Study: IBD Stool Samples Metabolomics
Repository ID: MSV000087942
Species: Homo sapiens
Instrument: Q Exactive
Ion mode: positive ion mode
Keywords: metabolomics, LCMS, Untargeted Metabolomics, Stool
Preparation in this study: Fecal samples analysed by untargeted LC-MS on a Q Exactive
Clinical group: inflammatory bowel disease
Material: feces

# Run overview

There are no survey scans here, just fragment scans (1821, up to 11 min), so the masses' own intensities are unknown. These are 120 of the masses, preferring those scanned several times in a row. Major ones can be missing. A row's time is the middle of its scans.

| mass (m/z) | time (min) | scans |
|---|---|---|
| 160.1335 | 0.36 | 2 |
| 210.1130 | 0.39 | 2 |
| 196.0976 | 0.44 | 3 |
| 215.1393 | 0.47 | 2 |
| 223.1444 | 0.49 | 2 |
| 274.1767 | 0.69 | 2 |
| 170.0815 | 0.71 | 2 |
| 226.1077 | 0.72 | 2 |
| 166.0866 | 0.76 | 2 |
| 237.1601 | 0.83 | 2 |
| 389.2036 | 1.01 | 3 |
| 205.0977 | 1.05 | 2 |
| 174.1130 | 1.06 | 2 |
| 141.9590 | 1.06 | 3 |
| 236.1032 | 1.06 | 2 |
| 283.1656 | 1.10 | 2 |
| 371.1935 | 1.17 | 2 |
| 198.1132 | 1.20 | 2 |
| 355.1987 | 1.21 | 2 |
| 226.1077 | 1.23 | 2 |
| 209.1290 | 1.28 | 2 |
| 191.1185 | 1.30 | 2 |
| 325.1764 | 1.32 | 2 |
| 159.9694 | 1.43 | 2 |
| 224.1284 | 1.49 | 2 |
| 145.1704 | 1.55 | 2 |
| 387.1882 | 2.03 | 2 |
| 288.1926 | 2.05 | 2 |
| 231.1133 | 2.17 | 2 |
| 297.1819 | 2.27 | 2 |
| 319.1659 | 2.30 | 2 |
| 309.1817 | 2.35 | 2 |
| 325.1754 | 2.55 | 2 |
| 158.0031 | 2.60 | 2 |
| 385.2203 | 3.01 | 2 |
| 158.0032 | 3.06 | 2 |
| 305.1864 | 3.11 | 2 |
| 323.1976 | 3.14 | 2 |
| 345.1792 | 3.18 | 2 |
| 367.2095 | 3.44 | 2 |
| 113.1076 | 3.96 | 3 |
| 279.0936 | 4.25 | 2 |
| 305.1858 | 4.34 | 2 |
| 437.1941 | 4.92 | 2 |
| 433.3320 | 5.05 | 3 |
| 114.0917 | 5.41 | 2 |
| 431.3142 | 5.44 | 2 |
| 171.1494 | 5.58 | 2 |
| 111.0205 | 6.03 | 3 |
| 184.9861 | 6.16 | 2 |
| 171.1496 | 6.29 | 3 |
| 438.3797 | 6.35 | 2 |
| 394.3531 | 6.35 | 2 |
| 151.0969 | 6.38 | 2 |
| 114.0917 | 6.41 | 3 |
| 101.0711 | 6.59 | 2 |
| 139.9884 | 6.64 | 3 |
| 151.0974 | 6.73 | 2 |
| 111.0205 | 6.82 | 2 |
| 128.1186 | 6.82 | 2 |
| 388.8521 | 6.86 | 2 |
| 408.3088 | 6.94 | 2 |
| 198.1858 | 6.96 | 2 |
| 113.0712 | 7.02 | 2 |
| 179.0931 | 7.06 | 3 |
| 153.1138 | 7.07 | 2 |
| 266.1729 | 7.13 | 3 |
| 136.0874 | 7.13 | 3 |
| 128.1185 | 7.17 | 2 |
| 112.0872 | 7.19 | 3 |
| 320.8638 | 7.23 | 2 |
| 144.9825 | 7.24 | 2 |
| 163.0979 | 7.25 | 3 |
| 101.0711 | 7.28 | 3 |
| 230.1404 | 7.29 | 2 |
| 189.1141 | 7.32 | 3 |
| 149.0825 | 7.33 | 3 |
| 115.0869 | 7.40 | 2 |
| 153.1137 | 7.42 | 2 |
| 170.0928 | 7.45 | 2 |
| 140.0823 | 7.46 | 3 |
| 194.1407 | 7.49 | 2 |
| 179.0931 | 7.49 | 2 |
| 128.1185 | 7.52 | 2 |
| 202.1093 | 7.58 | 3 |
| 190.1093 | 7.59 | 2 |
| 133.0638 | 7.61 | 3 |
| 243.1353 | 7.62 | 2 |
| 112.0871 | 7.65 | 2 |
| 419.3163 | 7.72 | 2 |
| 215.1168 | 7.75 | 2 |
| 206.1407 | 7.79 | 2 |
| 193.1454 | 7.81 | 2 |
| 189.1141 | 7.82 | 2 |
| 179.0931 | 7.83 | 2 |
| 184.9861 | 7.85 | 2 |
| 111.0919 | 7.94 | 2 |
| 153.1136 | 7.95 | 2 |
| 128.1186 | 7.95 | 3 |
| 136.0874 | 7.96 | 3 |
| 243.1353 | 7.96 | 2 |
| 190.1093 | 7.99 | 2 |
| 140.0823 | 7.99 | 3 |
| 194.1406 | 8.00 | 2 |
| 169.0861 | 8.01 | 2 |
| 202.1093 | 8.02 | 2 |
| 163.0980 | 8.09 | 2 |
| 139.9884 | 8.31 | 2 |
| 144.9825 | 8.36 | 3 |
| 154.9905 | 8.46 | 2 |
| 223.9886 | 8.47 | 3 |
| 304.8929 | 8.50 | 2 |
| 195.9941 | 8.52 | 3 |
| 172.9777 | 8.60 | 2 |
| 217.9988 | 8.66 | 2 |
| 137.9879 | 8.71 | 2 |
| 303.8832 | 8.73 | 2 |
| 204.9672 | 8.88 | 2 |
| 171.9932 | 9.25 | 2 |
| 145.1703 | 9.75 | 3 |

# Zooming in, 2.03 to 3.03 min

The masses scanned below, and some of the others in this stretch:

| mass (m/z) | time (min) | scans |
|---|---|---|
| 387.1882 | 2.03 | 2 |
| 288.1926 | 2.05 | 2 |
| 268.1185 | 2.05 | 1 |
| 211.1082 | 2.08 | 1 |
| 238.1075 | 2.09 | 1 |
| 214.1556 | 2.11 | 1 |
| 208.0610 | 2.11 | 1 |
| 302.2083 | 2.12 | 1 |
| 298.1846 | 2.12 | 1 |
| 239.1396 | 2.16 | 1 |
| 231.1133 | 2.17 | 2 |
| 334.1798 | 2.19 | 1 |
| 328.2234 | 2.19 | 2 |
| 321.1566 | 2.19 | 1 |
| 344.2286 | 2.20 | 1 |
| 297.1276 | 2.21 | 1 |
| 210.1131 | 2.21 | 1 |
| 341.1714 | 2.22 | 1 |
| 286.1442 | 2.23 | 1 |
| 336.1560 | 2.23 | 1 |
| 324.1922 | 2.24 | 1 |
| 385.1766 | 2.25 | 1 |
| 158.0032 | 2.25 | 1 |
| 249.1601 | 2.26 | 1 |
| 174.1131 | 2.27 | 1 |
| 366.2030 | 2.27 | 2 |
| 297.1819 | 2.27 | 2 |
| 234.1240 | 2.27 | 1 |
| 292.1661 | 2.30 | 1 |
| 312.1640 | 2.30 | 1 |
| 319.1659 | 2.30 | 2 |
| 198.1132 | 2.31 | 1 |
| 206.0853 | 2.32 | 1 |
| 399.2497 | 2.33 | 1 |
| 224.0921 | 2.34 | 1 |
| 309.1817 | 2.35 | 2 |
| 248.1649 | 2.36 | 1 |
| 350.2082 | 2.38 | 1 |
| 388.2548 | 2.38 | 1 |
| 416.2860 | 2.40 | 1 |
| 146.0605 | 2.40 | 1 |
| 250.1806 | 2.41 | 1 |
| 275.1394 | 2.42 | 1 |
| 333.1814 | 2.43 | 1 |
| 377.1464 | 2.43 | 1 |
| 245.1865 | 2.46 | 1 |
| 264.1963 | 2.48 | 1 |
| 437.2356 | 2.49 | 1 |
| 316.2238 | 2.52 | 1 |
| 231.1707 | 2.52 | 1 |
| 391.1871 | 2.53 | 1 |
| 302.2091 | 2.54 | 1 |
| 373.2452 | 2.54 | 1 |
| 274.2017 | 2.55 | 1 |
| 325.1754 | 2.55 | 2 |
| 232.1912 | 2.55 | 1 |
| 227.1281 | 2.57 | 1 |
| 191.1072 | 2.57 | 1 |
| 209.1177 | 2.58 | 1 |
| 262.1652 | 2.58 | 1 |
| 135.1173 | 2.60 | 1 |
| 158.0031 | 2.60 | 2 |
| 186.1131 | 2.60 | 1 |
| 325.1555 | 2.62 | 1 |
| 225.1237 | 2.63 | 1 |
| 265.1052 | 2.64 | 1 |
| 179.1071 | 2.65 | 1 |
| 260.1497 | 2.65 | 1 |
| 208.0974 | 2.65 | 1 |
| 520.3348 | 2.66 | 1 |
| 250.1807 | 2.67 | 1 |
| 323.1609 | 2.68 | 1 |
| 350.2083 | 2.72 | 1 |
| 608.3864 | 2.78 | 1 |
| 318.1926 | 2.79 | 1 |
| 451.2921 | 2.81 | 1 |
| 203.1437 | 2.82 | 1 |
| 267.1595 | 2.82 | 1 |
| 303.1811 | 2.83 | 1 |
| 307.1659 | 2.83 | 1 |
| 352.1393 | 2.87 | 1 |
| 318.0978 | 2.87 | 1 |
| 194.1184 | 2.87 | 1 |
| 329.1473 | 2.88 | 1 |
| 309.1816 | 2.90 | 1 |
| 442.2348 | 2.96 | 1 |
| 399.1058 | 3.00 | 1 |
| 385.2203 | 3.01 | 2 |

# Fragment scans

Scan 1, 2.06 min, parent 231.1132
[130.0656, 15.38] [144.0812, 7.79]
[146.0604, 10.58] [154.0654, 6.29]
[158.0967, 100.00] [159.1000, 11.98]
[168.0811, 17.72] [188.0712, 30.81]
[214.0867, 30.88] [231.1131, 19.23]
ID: C13H14N2O2, seen as [M+H]+. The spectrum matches Tetrahydroharman-3-carboxylic acid, CC1NC(C(=O)O)Cc2c1[nH]c1ccccc21 (MSI level 2).
Assigned peaks: 130.0656 C9H8N+ indolylmethyl (quinolinium) | 144.0812 C10H10N+ (loss of C3H5NO2) | 146.0604 C9H8NO+ (loss of C4H7NO) | 154.0654 C11H8N+ (loss of C2H7NO2) | 158.0967 C11H12N+ (loss of C2H3NO2) | 168.0811 C12H10N+ (loss of CH5NO2) | 188.0712 C11H10NO2+ (loss of C2H5N) | 214.0867 C13H12NO2+ (loss of NH3) | 231.1131 precursor

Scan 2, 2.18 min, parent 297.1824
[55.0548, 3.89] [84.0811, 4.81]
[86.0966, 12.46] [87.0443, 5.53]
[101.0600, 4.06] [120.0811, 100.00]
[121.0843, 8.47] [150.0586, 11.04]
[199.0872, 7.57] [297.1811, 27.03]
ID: Best ion formula, uncertain: C15H25N2O4+. This scan alone may not settle the call.
Assigned peaks: 84.0811 C5H10N+ | 86.0966 C5H12N+ | 87.0443 C4H7O2+ | 101.0600 C5H9O2+ | 120.0811 C8H10N+ | 199.0872 C12H11N2O+ | 297.1811 precursor

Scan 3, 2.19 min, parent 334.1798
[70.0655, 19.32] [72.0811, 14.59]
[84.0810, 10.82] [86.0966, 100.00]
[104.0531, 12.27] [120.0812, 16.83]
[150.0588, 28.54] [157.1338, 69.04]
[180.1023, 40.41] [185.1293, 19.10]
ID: Ion C14H28N3O4S+, likely [M+H]+ of C14H27N3O4S; structure open.
Assigned peaks: 70.0655 C4H8N+ | 72.0811 C4H10N+ | 84.0810 C5H10N+ | 86.0966 C5H12N+ | 104.0531 C4H10NS+ | 120.0812 C8H10N+ | 150.0588 C5H12NO2S+ | 157.1338 C8H17N2O+ | 180.1023 C10H14NO2+ | 185.1293 C9H17N2O2+

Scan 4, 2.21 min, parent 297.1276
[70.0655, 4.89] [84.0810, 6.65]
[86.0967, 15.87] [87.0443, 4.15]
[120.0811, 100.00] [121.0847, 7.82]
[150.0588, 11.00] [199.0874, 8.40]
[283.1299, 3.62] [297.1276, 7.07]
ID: Tentative: H-Phe-Met-OH (C14H20N2O3S, [M+H]+), CSCCC(NC(=O)C(N)Cc1ccccc1)C(=O)O, or a close isomer. (Carboxylic acids and derivatives).
Assigned peaks: 70.0655 C4H8N+ | 84.0810 C5H10N+ | 86.0967 C5H12N+ | 120.0811 C8H10N+ | 150.0588 C5H12NO2S+ | 297.1276 precursor

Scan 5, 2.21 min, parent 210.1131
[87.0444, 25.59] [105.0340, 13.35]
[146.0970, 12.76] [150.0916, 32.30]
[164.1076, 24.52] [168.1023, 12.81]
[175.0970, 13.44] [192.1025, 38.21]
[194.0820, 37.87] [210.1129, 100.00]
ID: Ion formula C11H16NO3+; adduct and structure open.
Assigned peaks: 87.0444 C4H7O2+ | 105.0340 C7H5O+ | 146.0970 C10H12N+ (loss of CH2O2 + H2O) | 150.0916 C9H12NO+ (loss of C2H4O2) | 164.1076 C10H14NO+ (loss of CH2O2) | 168.1023 C9H14NO2+ (loss of C2H2O) | 192.1025 C11H14NO2+ (loss of H2O) | 194.0820 C10H12NO3+ (loss of CH4) | 210.1129 precursor

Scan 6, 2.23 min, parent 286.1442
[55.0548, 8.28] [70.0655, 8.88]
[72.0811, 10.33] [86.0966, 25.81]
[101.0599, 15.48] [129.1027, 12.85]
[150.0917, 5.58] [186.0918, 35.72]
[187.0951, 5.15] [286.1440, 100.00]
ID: Best ion formula, uncertain: C17H20NO3+.
Assigned peaks: 55.0548 C4H7+ | 70.0655 C4H8N+ | 72.0811 C4H10N+ | 86.0966 C5H12N+ | 101.0599 C5H9O2+ | 150.0917 C9H12NO+ | 186.0918 C12H12NO+ | 286.1440 precursor

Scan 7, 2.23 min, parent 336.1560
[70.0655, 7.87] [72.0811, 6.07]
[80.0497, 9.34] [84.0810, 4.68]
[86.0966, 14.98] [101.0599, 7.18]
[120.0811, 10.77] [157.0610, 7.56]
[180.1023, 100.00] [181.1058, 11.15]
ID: Best ion formula, uncertain: C16H22N3O5+. This ion alone may not settle the call.
Assigned peaks: 70.0655 C4H8N+ | 72.0811 C4H10N+ | 80.0497 C5H6N+ | 84.0810 C5H10N+ | 86.0966 C5H12N+ | 101.0599 C5H9O2+ | 120.0811 C8H10N+ | 157.0610 C6H9N2O3+ | 180.1023 C10H14NO2+

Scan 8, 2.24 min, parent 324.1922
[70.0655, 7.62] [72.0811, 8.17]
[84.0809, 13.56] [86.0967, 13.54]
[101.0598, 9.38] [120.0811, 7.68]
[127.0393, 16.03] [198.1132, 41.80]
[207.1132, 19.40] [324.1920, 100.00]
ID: Ion formula C16H26N3O4+; adduct and structure open.
Assigned peaks: 70.0655 C4H8N+ | 72.0811 C4H10N+ | 84.0809 C5H10N+ | 86.0967 C5H12N+ | 101.0598 C5H9O2+ | 120.0811 C8H10N+ | 127.0393 C6H7O3+ | 198.1132 C10H16NO3+ | 207.1132 C11H15N2O2+ | 324.1920 precursor

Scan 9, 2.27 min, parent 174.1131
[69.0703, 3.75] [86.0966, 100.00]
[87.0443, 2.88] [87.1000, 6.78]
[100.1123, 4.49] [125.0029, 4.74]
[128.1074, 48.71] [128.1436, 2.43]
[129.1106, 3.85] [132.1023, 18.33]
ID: N-acetyl-l-leucine, C8H15NO3, [M+H]+, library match (level 2). SMILES CC(=O)NC(CC(C)C)C(=O)O Alternative with the same formula: N-Acetyl-D-allo-isoleucine (CCC(C)C(N=C(C)O)C(=O)O). Belongs to Organic acids and derivatives > Carboxylic acids and derivatives.
Assigned peaks: 86.0966 C5H12N+ (loss of C3H4O3) | 128.1074 C7H14NO+ (loss of CH2O2) | 132.1023 C6H14NO2+ (loss of C2H2O)

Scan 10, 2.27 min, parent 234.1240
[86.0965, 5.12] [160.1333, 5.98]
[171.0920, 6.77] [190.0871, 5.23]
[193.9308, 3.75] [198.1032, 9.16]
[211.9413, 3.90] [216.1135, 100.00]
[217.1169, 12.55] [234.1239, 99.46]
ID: Best ion formula, uncertain: C12H16N3O2+.
Assigned peaks: 86.0965 C5H12N+ | 171.0920 C11H11N2+ (loss of CH5NO2) | 190.0871 C11H12NO2+ (loss of CH4N2) | 198.1032 C12H12N3+ (loss of 2 H2O) | 216.1135 C12H14N3O+ (loss of H2O) | 234.1239 precursor

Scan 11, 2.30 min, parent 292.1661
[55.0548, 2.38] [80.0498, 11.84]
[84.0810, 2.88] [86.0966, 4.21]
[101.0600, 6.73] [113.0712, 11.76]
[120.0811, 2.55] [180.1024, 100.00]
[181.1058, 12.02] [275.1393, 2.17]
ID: Best ion formula, uncertain: C15H22N3O3+.
Assigned peaks: 80.0498 C5H6N+ | 86.0966 C5H12N+ | 101.0600 C5H9O2+ | 113.0712 C5H9N2O+ | 180.1024 C10H14NO2+

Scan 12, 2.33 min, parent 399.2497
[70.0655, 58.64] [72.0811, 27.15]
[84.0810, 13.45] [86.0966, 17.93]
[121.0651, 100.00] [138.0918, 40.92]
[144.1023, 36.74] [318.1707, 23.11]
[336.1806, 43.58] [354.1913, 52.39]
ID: Ion C20H35N2O6+, likely [M+NH4]+ of C20H31NO6; structure open.
Assigned peaks: 70.0655 C4H8N+ | 72.0811 C4H10N+ | 84.0810 C5H10N+ | 86.0966 C5H12N+ | 121.0651 C8H9O+ | 138.0918 C8H12NO+ | 144.1023 C7H14NO2+ | 318.1707 C18H24NO4+ | 336.1806 C18H26NO5+ | 354.1913 C18H28NO6+ (loss of C2H7N)

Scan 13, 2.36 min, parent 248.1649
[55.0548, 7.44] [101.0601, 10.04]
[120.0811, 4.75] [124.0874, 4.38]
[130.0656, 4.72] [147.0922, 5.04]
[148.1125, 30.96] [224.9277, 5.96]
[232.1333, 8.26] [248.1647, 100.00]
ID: Ion formula C15H22NO2+; adduct and structure open.
Assigned peaks: 55.0548 C4H7+ | 101.0601 C5H9O2+ | 120.0811 C8H10N+ | 130.0656 C9H8N+ | 148.1125 C10H14N+ | 232.1333 C14H18NO2+ (loss of CH4) | 248.1647 precursor

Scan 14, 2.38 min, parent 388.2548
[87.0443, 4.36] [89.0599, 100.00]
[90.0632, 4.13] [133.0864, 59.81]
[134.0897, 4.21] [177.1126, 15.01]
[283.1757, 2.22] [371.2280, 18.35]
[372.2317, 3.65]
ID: Octaethylene glycol, OCCOCCOCCOCCOCCOCCOCCOCCO; C16H34O9, [M+NH4]+. No standard was run. Class: Organooxygen compounds.
Assigned peaks: 87.0443 C4H7O2+ | 89.0599 C4H9O2+ (*CCOCCO) | 133.0864 C6H13O3+ (*CCOCCOCCO) | 177.1126 C8H17O4+ (*CCOCCOCCOCCO) | 371.2280 C16H35O9+ (loss of NH3)
Candidates for C16H34O9 [M+NH4]+, with the chance of each: Octaethylene glycol, OCCOCCOCCOCCOCCOCCOCCOCCO, p=90% | none of these, p=10%

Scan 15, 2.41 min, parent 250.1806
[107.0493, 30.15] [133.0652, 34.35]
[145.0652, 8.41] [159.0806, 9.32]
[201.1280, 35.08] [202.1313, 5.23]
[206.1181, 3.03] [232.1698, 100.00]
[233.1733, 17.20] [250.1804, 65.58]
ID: N,O-Didesvenlafaxine, C15H23NO2, [M+H]+, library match (level 2). SMILES Oc1ccc(C(CNC)C2(O)CCCCC2)cc1. Class: Organooxygen compounds.
Assigned peaks: 107.0493 C7H7O+ | 133.0652 C9H9O+ | 201.1280 C14H17O+ | 232.1698 C15H22NO+ (loss of H2O) | 250.1804 precursor

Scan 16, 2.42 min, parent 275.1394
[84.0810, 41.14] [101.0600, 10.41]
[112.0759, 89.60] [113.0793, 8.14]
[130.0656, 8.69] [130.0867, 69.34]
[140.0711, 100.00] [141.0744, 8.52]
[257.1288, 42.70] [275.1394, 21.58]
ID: Ion C15H19N2O3+, likely [M+H]+ of C15H18N2O3; structure open.
Assigned peaks: 84.0810 C5H10N+ | 101.0600 C5H9O2+ | 112.0759 C6H10NO+ | 130.0656 C9H8N+ | 130.0867 C6H12NO2+ | 140.0711 C7H10NO2+ | 257.1288 C15H17N2O2+ (loss of H2O) | 275.1394 precursor
Candidates for C15H18N2O3 [M+H]+, with the chance of each: O=C(O)CCCCNCC(=O)c1c[nH]c2ccccc12 (in silico), p=10% | none of these, p=90%

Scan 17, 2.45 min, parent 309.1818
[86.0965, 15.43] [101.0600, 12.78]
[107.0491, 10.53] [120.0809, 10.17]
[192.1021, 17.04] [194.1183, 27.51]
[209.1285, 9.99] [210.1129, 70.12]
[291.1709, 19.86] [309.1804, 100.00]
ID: Best ion formula, uncertain: C16H25N2O4+.
Assigned peaks: 86.0965 C5H12N+ | 101.0600 C5H9O2+ | 107.0491 C7H7O+ | 120.0809 C8H10N+ | 192.1021 C11H14NO2+ | 194.1183 C11H16NO2+ | 209.1285 C11H17N2O2+ | 210.1129 C11H16NO3+ (loss of C5H9NO) | 291.1709 C16H23N2O3+ (loss of H2O) | 309.1804 precursor

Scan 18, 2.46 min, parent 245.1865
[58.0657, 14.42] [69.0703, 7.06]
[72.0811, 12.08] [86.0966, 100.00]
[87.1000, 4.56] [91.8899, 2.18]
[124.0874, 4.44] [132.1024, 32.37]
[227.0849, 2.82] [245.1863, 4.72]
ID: Ion C12H25N2O3+, likely [M+H]+ of C12H24N2O3; structure open. Class: Carboxylic acids and derivatives.
Assigned peaks: 58.0657 C3H8N+ | 69.0703 C5H9+ | 72.0811 C4H10N+ | 86.0966 C5H12N+ | 132.1024 C6H14NO2+ | 245.1863 precursor
Candidates for C12H24N2O3 [M+H]+, with the chance of each: Isoleucylisoleucine, CCC(C)C(N)C(=O)NC(C(=O)O)C(C)CC, p=6% | Leucylleucine, CC(C)CC(N)C(=O)NC(CC(C)C)C(=O)O, p=5% | H-Leu-Ile-OH, CCC(C)C(NC(=O)C(N)CC(C)C)C(=O)O, p=5% | H-Ile-Leu-OH, CCC(C)C(N)C(=O)NC(CC(C)C)C(=O)O, p=4% | none of these, p=80%

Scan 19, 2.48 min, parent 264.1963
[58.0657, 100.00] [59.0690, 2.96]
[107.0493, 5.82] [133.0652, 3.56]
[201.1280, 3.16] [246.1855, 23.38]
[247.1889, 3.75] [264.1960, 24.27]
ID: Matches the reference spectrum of Desvenlafaxine. Formula C16H25NO2, ion [M+H]+, structure CN(C)CC(c1ccc(O)cc1)C1(O)CCCCC1.
Assigned peaks: 58.0657 C3H8N+ dimethyliminium | 107.0493 C7H7O+ | 133.0652 C9H9O+ | 201.1280 C14H17O+ | 246.1855 C16H24NO+ (loss of H2O) | 264.1960 precursor

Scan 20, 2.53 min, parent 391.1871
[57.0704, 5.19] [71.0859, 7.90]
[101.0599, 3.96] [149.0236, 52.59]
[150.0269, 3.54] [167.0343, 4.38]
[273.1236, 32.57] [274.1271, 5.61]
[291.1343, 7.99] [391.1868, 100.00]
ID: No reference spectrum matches. Formula candidates: C20H27N2O6+, score 0.72. If C20H27N2O6+: assigned product ions: 291.1343 C15H19N2O4+, 273.1236 C15H17N2O3+, 167.0343 C8H7O4+, 149.0236 C8H5O3+, 101.0599 C5H9O2+, 71.0859 C5H11+, 57.0704 C4H9+.

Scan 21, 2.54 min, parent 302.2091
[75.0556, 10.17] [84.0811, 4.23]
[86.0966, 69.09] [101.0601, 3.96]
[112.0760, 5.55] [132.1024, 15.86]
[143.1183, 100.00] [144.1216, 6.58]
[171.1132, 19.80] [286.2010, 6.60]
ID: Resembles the [M+H]+ spectrum of ValylIsoleucine (CCC(C)C(NC(=O)C(N)C(C)C)C(=O)O, m/z 231.1703); the precursor differs by +C3H5NO. (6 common, 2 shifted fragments) Likely C14H27N3O4, observed as [M+H]+. The link is tentative.
Assigned peaks: 84.0811 C5H10N+ | 86.0966 C5H12N+ | 132.1024 C6H14NO2+ | 143.1183 C7H15N2O+

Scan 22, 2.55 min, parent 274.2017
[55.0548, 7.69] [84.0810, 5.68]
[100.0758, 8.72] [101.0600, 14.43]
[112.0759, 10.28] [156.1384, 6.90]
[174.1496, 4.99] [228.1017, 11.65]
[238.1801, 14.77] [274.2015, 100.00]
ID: Ion C14H28NO4+, likely [M+H]+ of C14H27NO4; structure open.
Assigned peaks: 55.0548 C4H7+ | 84.0810 C5H10N+ | 100.0758 C5H10NO+ | 101.0600 C5H9O2+ | 112.0759 C6H10NO+ | 156.1384 C9H18NO+ | 174.1496 C9H20NO2+ | 238.1801 C14H24NO2+ (loss of 2 H2O) | 274.2015 precursor

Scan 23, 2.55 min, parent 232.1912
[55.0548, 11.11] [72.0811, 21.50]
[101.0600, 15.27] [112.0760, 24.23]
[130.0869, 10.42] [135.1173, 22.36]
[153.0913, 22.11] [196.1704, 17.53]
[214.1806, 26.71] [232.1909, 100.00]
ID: Ion C12H26NO3+, likely [M+H]+ of C12H25NO3; structure open.
Assigned peaks: 55.0548 C4H7+ | 72.0811 C4H10N+ | 101.0600 C5H9O2+ | 112.0760 C6H10NO+ | 130.0869 C6H12NO2+ | 135.1173 C10H15+ | 196.1704 C12H22NO+ (loss of 2 H2O) | 214.1806 C12H24NO2+ (loss of H2O) | 232.1909 precursor

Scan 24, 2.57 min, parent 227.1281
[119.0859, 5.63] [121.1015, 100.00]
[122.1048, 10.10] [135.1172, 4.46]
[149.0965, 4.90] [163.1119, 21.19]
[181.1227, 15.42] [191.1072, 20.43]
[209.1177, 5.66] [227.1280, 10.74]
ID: Ion formula C12H19O4+; adduct and structure open.
Assigned peaks: 119.0859 C9H11+ | 121.1015 C9H13+ | 135.1172 C10H15+ (loss of C2H4O4) | 149.0965 C10H13O+ (loss of C2H6O3) | 163.1119 C11H15O+ (loss of CH2O2 + H2O) | 181.1227 C11H17O2+ (loss of CH2O2) | 191.1072 C12H15O2+ (loss of 2 H2O) | 209.1177 C12H17O3+ (loss of H2O) | 227.1280 precursor

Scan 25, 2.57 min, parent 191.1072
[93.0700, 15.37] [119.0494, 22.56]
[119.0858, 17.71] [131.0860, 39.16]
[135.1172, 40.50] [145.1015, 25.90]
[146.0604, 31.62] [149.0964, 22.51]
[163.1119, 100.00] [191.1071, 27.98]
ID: Ion formula C12H15O2+; adduct and structure open.
Assigned peaks: 93.0700 C7H9+ (loss of C5H6O2) | 119.0494 C8H7O+ (loss of C4H8O) | 119.0858 C9H11+ (loss of C3H4O2) | 131.0860 C10H11+ (loss of C2H4O2) | 135.1172 C10H15+ (loss of C2O2) | 145.1015 C11H13+ (loss of CH2O2) | 149.0964 C10H13O+ (loss of C2H2O) | 163.1119 C11H15O+ (loss of CO) | 191.1071 precursor

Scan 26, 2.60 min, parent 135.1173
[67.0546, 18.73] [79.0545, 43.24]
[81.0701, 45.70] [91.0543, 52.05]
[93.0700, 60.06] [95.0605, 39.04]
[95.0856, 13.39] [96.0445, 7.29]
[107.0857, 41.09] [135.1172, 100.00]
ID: Ion formula C10H15+; adduct and structure open.
Assigned peaks: 67.0546 C5H7+ (loss of C5H8) | 79.0545 C6H7+ (loss of C4H8) | 81.0701 C6H9+ (loss of C4H6) | 91.0543 C7H7+ (loss of C3H8) | 93.0700 C7H9+ (loss of C3H6) | 95.0856 C7H11+ (loss of C3H4) | 107.0857 C8H11+ (loss of C2H4) | 135.1172 precursor

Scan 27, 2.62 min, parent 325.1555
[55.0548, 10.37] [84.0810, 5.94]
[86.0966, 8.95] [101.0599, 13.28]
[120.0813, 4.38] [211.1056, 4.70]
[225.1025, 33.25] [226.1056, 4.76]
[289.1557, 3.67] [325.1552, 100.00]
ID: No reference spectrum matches. Formula candidates: C19H21N2O3+, score 0.65. Top candidate: [M+H]+ of C19H20N2O3. If C19H21N2O3+: fragments: 225.1025 C14H13N2O+, 120.0813 C8H10N+, 101.0599 C5H9O2+, 86.0966 C5H12N+, 84.0810 C5H10N+, 55.0548 C4H7+.

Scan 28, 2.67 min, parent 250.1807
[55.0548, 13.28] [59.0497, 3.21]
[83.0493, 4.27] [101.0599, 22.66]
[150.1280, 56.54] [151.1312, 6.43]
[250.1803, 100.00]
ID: Ion formula C15H24NO2+; adduct and structure open.
Assigned peaks: 55.0548 C4H7+ | 59.0497 C3H7O+ | 83.0493 C5H7O+ | 101.0599 C5H9O2+ | 150.1280 C10H16N+ | 250.1803 precursor

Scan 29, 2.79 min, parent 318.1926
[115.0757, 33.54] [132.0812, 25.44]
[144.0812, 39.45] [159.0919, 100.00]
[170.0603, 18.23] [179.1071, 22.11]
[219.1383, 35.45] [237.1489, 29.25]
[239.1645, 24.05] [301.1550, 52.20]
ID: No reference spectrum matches. No confident formula. Fragments with one fitting formula: 159.0919 C10H11N2+, 144.0812 C10H10N+, 132.0812 C9H10N+, 115.0757 C6H11O2+.

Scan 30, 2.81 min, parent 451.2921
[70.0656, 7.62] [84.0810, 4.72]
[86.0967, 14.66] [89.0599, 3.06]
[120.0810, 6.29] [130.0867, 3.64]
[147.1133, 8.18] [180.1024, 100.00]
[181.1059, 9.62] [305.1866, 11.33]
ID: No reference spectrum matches. Formula candidates: C23H39N4O5+, score 0.38. Fragments with one fitting formula: 147.1133 C6H15N2O2+, 120.0810 C8H10N+, 86.0967 C5H12N+, 70.0656 C4H8N+.

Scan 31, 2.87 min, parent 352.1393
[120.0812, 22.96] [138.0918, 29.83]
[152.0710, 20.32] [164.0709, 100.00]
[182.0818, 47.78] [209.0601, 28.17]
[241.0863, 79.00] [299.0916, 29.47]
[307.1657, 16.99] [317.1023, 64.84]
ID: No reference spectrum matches. Formula candidates: C17H22NO7+, score 0.85. If C17H22NO7+: fragment formulas: 317.1023 C17H17O6+, 299.0916 C17H15O5+, 241.0863 C15H13O3+, 209.0601 C14H9O2+, 182.0818 C9H12NO3+, 164.0709 C9H10NO2+, 152.0710 C8H10NO2+. Mass differences fit H2O + NH3 to 317.1023.

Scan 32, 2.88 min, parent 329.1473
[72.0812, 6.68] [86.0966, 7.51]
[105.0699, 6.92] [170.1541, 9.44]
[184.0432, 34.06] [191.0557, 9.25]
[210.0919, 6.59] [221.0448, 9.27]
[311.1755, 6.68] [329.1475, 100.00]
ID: Best ion formula, uncertain: C16H22N2NaO4+. This ion alone may not settle the call.
Assigned peaks: 72.0812 C4H10N+ | 86.0966 C5H12N+ | 105.0699 C8H9+ | 170.1541 C10H20NO+ | 191.0557 C8H10NNaO3+• | 210.0919 C14H12NO+ | 329.1475 precursor

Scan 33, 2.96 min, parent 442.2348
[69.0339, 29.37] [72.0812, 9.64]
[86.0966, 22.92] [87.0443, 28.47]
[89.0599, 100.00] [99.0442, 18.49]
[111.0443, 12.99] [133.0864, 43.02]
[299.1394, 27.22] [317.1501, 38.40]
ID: Ion C24H32N3O5+, likely [M+H]+ of C24H31N3O5; structure open. This scan alone may not settle the call.
Assigned peaks: 69.0339 C4H5O+ | 72.0812 C4H10N+ | 86.0966 C5H12N+ | 87.0443 C4H7O2+ | 99.0442 C5H7O2+ | 111.0443 C6H7O2+ | 299.1394 C17H19N2O3+ | 317.1501 C17H21N2O4+
Candidates for C24H31N3O5 [M+H]+, with the chance of each: Tyr-Phe-Leu, CC(C)CC(NC(=O)C(Cc1ccccc1)NC(=O)C(N)Cc1ccc(O)cc1)C(=O)O, p=7% | Tyr-Leu-Phe, CC(C)CC(NC(=O)C(N)Cc1ccc(O)cc1)C(=O)NC(Cc1ccccc1)C(=O)O, p=7% | Phe-Tyr-Leu, CC(C)CC(NC(=O)C(Cc1ccc(O)cc1)NC(=O)C(N)Cc1ccccc1)C(=O)O, p=5% | Leu-Tyr-Phe, CC(C)CC(N)C(=O)NC(Cc1ccc(O)cc1)C(=O)NC(Cc1ccccc1)C(=O)O, p=4% | none of these, p=77%

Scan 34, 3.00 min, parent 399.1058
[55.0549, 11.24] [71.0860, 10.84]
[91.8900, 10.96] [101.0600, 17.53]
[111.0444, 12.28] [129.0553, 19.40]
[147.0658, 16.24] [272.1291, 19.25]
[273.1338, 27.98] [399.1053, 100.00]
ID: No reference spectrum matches. No confident formula. Fragments with one fitting formula: 147.0658 C6H11O4+, 129.0553 C6H9O3+, 111.0444 C6H7O2+, 101.0600 C5H9O2+, 71.0860 C5H11+, 55.0549 C4H7+.

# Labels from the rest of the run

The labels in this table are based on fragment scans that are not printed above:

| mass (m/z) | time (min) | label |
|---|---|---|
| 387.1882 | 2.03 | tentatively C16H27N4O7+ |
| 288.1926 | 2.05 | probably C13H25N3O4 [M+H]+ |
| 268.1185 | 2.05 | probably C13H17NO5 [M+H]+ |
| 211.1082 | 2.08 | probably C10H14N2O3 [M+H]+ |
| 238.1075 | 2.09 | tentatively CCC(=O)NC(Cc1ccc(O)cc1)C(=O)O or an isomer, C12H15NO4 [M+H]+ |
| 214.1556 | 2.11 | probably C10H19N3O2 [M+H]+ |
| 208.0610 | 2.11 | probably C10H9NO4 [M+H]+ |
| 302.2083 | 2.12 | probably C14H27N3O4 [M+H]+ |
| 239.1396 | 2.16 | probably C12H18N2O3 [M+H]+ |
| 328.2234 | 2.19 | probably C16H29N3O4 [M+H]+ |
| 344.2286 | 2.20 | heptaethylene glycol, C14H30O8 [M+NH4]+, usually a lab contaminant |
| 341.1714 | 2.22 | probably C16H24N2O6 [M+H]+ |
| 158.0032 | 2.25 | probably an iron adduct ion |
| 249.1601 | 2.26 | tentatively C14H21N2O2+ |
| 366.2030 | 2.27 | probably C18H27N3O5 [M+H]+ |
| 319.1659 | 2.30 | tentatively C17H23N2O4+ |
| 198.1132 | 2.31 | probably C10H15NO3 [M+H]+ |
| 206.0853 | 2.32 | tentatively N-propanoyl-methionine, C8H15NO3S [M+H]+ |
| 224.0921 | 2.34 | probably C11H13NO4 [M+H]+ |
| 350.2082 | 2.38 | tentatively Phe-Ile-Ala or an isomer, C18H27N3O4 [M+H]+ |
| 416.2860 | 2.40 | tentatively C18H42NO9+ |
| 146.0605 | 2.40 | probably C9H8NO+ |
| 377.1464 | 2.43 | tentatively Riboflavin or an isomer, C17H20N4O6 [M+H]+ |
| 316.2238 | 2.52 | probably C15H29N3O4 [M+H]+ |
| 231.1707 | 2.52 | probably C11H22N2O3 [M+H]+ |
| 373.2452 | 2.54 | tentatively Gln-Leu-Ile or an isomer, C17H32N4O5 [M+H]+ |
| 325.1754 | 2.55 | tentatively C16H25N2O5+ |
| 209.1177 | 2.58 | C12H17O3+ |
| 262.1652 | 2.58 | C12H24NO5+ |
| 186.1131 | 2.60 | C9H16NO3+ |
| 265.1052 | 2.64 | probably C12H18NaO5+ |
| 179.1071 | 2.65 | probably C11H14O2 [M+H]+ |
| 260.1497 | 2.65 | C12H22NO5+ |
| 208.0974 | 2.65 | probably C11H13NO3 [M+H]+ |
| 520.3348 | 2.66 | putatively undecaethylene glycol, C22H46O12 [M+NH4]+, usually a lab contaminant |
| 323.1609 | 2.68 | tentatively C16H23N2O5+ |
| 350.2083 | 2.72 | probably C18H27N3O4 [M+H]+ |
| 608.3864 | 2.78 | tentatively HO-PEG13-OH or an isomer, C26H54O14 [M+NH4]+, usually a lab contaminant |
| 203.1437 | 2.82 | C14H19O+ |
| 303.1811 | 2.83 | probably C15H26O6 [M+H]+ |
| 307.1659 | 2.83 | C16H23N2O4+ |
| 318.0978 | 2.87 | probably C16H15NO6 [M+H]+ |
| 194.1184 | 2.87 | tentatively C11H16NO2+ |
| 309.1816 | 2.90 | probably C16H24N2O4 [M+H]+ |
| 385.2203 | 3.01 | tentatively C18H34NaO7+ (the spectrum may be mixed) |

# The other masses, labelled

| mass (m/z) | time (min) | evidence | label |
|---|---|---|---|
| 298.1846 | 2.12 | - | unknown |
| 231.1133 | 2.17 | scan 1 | putatively Tetrahydroharman-3-carboxylic acid, C13H14N2O2 [M+H]+ |
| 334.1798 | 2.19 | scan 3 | probably C14H27N3O4S [M+H]+ |
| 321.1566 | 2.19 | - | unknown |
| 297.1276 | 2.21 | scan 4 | tentatively H-Phe-Met-OH or an isomer, C14H20N2O3S [M+H]+ |
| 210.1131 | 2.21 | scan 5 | C11H16NO3+ |
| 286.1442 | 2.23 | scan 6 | tentatively C17H20NO3+ |
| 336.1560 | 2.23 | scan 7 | tentatively C16H22N3O5+ |
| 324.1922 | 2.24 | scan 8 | C16H26N3O4+ |
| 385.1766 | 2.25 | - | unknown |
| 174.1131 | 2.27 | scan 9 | putatively N-acetyl-l-leucine or an isomer, C8H15NO3 [M+H]+ |
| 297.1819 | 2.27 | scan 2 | tentatively C15H25N2O4+ |
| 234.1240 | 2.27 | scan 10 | tentatively C12H16N3O2+ |
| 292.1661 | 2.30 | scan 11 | tentatively C15H22N3O3+ |
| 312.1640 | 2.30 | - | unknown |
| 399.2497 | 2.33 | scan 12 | probably C20H31NO6 [M+NH4]+ |
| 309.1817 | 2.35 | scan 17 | tentatively C16H25N2O4+ |
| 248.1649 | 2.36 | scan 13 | C15H22NO2+ |
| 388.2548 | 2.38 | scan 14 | Octaethylene glycol, C16H34O9 [M+NH4]+, usually a lab contaminant |
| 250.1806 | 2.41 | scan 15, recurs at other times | putatively N,O-Didesvenlafaxine, C15H23NO2 [M+H]+ (perhaps background, or a peak's tail) |
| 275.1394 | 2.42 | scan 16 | probably C15H18N2O3 [M+H]+ |
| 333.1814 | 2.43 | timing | probably [M+H-NH3]+ of the molecule that gives 350.2082 (tentatively Phe-Ile-Ala or an isomer) |
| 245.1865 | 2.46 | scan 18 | probably C12H24N2O3 [M+H]+ |
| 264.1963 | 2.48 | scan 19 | putatively Desvenlafaxine, C16H25NO2 [M+H]+ |
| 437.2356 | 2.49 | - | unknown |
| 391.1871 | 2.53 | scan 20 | unknown |
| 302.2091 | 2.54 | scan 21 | probably C14H27N3O4 [M+H]+ |
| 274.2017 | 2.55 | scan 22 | probably C14H27NO4 [M+H]+ |
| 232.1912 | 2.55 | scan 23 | probably C12H25NO3 [M+H]+ |
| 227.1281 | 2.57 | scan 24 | C12H19O4+ |
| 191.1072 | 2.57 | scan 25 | C12H15O2+ |
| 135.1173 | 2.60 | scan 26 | C10H15+ |
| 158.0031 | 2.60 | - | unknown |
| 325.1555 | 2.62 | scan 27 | unknown |
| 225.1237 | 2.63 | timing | probably [M+NH4]+ of the molecule that gives 208.0974 (C11H13NO3) |
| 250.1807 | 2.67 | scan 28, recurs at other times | C15H24NO2+ (perhaps background, or a peak's tail) |
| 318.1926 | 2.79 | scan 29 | unknown |
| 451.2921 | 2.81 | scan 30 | unknown |
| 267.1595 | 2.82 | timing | probably [M+H-2H2O]+ of the molecule that gives 303.1811 (C15H26O6) |
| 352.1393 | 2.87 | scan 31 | unknown |
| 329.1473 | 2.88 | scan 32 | tentatively C16H22N2NaO4+ |
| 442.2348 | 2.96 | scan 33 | probably C24H31N3O5 [M+H]+ |
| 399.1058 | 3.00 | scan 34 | unknown |

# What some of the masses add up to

- At 2.38 min, 2 masses probably come from one molecule, tentatively Phe-Ile-Ala or an isomer (C18H27N3O4): 350.2082 [M+H]+ and 333.1814 [M+H-NH3]+.
- At 2.65 min, 2 masses probably come from one molecule, C11H13NO3: 208.0974 [M+H]+ and 225.1237 [M+NH4]+.
- At 2.83 min, 2 masses probably come from one molecule, C15H26O6: 303.1811 [M+H]+ and 267.1595 [M+H-2H2O]+.